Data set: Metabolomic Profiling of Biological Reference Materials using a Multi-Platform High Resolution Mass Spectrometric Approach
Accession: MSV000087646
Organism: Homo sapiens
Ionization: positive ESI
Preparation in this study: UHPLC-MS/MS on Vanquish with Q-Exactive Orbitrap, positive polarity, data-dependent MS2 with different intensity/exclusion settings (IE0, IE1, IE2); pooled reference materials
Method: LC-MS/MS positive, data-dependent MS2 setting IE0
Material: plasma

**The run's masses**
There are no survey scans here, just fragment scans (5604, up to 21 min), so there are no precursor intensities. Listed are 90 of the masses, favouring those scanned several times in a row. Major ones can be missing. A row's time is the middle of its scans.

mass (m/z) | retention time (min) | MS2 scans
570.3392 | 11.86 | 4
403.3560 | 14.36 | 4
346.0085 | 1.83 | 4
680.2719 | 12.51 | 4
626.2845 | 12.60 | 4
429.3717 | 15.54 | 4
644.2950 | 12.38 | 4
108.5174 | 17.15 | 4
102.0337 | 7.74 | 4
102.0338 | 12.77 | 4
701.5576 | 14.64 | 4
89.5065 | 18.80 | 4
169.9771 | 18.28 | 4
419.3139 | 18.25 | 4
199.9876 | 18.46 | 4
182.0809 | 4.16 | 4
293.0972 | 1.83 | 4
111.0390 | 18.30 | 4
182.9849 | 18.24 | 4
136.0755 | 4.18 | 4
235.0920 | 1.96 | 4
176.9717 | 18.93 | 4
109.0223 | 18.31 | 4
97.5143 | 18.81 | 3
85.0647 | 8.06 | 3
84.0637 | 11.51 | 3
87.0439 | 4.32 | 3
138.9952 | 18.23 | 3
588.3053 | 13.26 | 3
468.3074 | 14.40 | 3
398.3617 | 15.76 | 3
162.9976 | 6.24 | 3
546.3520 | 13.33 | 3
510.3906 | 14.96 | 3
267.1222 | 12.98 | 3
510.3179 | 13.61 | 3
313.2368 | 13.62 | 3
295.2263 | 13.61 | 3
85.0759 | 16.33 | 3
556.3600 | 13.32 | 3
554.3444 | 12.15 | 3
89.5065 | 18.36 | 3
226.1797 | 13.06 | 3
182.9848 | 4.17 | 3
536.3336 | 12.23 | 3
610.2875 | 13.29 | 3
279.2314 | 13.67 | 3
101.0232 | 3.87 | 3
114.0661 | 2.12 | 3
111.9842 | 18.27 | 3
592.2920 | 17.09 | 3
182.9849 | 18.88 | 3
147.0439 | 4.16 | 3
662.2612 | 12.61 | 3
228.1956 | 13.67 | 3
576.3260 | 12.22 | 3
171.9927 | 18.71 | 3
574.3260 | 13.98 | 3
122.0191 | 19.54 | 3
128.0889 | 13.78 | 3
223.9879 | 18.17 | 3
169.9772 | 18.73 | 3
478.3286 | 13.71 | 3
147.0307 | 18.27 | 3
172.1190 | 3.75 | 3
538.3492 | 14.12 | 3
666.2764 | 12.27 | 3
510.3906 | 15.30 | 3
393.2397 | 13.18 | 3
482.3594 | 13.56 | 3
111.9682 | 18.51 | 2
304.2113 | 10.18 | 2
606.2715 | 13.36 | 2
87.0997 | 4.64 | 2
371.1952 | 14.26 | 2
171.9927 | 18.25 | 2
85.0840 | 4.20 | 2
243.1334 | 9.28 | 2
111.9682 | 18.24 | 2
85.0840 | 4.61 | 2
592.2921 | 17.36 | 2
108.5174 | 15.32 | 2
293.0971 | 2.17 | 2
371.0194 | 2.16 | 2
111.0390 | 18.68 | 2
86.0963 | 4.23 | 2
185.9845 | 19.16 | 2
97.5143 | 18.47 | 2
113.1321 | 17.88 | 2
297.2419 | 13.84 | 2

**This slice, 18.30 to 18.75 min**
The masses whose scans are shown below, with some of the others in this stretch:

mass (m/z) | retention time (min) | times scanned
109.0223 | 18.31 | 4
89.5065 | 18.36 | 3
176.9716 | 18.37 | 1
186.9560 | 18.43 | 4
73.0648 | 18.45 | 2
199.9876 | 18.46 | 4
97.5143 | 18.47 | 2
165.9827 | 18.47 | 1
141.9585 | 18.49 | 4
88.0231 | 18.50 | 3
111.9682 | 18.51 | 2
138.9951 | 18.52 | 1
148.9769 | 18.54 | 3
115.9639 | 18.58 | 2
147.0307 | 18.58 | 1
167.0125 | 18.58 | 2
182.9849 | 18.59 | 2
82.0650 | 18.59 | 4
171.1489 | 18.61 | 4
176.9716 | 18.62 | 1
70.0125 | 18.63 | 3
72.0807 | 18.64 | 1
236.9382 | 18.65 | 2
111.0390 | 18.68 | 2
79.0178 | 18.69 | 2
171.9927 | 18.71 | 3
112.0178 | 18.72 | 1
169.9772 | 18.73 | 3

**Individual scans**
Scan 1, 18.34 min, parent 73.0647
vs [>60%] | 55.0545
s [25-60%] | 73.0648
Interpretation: Ion C4H9O+, likely [M+H]+ of C4H8O; structure open.
Chance of each structure for C4H8O [M+H]+: Butanal, CCCC=O 18%; 2-methylpropanal, CC(C)C=O 9%; Butanone, CCC(C)=O 7%; Cyclobutanol, OC1CCC1 5%; Tetrahydrofuran, C1CCOC1 3%; something else 58%
Peak formulas, by exact mass: 55.0545: C4H7+ loss of H2O; 73.0648: C4H9O+ precursor

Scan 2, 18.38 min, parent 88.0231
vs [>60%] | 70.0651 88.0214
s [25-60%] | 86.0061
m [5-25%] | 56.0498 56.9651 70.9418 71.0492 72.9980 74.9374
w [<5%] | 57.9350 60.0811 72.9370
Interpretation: Small ions: 56.0498 C3H6N+. No confident formula. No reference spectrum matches.

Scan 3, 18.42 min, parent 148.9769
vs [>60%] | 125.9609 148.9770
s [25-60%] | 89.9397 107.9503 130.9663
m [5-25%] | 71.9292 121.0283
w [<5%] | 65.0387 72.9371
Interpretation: Likely inorganic or metal-containing ion.

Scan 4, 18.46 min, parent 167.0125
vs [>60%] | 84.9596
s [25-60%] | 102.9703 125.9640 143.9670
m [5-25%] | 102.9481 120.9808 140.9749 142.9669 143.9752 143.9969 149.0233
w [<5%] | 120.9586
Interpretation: Likely inorganic or metal-containing ion.

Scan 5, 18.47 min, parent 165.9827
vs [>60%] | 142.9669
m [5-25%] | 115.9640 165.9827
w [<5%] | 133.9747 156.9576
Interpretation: Likely inorganic or metal-containing ion.

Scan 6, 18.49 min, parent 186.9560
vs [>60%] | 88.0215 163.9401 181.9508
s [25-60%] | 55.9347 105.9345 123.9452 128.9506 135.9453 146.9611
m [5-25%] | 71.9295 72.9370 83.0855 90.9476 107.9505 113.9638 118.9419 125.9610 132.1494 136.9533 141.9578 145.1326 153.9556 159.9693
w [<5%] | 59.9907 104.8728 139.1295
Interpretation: Likely inorganic or metal-containing ion.

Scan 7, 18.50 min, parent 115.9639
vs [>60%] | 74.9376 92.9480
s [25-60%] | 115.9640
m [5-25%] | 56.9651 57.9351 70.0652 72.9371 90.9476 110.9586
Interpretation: Likely inorganic or metal-containing ion.

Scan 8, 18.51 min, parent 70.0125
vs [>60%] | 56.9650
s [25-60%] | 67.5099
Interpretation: Likely inorganic or metal-containing ion. A better scan would help confirm this.

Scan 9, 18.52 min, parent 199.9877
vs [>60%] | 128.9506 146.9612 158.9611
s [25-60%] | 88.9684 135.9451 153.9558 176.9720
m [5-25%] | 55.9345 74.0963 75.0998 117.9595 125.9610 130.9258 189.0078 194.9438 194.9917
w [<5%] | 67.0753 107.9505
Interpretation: Likely inorganic or metal-containing ion.

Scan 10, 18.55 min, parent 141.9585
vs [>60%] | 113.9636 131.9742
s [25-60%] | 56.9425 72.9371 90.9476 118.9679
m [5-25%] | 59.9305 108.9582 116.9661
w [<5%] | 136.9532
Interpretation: Likely inorganic or metal-containing ion.

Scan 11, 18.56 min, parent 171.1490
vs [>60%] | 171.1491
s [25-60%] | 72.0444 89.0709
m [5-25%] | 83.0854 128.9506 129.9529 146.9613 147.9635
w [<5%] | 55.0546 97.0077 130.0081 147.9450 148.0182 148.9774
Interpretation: Ion C9H19N2O+, likely [M+H]+ of C9H18N2O; structure open. A better scan would help confirm this.
Chance of each structure for C9H18N2O [M+H]+: 3-Cyclohexyl-1,1-dimethylurea, CN(C)C(=O)NC1CCCCC1 18%; something else 82%
Peak formulas, by exact mass: 55.0546: C4H7+; 72.0444: C3H6NO+ loss of C6H13N; 83.0854: C6H11+ loss of C3H8N2O; 89.0709: C3H9N2O+ loss of C6H10; 171.1491: C9H19N2O+ precursor

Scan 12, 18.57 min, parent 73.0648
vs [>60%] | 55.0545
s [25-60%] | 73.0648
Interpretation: Ion C4H9O+, likely [M+H]+ of C4H8O; structure open.
Chance of each structure for C4H8O [M+H]+: Tetrahydrofuran, C1CCOC1 34%; Butanone, CCC(C)=O 8%; 2-methylpropanal, CC(C)C=O 6%; Cyclobutanol, OC1CCC1 3%; something else 49%
Peak formulas, by exact mass: 55.0545: C4H7+ loss of H2O; 73.0648: C4H9O+ precursor

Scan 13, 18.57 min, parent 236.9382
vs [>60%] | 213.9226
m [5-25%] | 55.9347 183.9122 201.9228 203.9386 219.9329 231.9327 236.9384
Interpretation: Likely inorganic or metal-containing ion.

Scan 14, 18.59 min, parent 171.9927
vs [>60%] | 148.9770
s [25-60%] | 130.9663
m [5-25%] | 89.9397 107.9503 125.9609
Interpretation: Likely inorganic or metal-containing ion.

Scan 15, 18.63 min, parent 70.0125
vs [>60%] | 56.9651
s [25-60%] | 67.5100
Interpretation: Likely inorganic or metal-containing ion. A better scan would help confirm this.

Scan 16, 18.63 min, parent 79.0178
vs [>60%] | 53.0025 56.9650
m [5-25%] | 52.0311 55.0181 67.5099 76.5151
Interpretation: Composition C5H3O+; not identified further. May be an in-source fragment.

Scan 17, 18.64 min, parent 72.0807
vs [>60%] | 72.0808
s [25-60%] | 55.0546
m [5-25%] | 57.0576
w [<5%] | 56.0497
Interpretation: Ion C4H10N+, likely [M+H]+ of C4H9N; structure open.
Peak formulas, by exact mass: 55.0546: C4H7+ loss of NH3; 56.0497: C3H6N+ loss of CH4; 72.0808: C4H10N+ precursor

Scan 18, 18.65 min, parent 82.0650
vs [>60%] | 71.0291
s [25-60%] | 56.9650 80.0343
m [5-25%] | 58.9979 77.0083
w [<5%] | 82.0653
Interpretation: Composition C5H8N+; not identified further. This ion alone may not settle the call. Much of the strong signal is not assigned to this ion.

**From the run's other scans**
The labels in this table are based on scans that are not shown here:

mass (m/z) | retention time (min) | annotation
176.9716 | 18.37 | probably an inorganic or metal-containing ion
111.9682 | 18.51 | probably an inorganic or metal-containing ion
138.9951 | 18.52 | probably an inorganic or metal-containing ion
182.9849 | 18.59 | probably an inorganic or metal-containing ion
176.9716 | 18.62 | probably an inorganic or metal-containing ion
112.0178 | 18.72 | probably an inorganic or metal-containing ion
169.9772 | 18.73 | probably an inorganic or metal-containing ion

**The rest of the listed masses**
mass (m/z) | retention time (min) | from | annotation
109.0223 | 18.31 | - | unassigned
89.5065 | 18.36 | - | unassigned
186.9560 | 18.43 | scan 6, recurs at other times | probably an inorganic or metal-containing ion (perhaps background, or a peak's tail)
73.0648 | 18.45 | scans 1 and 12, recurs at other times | probably C4H8O [M+H]+ (perhaps background, or a peak's tail)
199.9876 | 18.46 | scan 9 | probably an inorganic or metal-containing ion
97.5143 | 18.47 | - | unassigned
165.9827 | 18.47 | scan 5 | probably an inorganic or metal-containing ion
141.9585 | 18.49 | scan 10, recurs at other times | probably an inorganic or metal-containing ion (perhaps background, or a peak's tail)
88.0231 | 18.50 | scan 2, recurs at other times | unassigned (perhaps background, or a peak's tail)
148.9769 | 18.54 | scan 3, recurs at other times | probably an inorganic or metal-containing ion (perhaps background, or a peak's tail)
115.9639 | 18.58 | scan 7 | probably an inorganic or metal-containing ion
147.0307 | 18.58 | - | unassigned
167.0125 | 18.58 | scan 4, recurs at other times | probably an inorganic or metal-containing ion (perhaps background, or a peak's tail)
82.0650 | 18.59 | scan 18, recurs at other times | probably C5H8N+ (the spectrum may be mixed) (perhaps background, or a peak's tail)
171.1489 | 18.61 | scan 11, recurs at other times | probably C9H18N2O [M+H]+ (perhaps background, or a peak's tail)
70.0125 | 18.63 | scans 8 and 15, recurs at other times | probably an inorganic or metal-containing ion (perhaps background, or a peak's tail)
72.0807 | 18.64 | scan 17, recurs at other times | probably C4H9N [M+H]+ (perhaps background, or a peak's tail)
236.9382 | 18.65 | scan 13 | probably an inorganic or metal-containing ion
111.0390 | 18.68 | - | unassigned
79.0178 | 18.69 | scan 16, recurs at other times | probably C5H3O+ (perhaps background, or a peak's tail)
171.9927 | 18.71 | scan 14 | probably an inorganic or metal-containing ion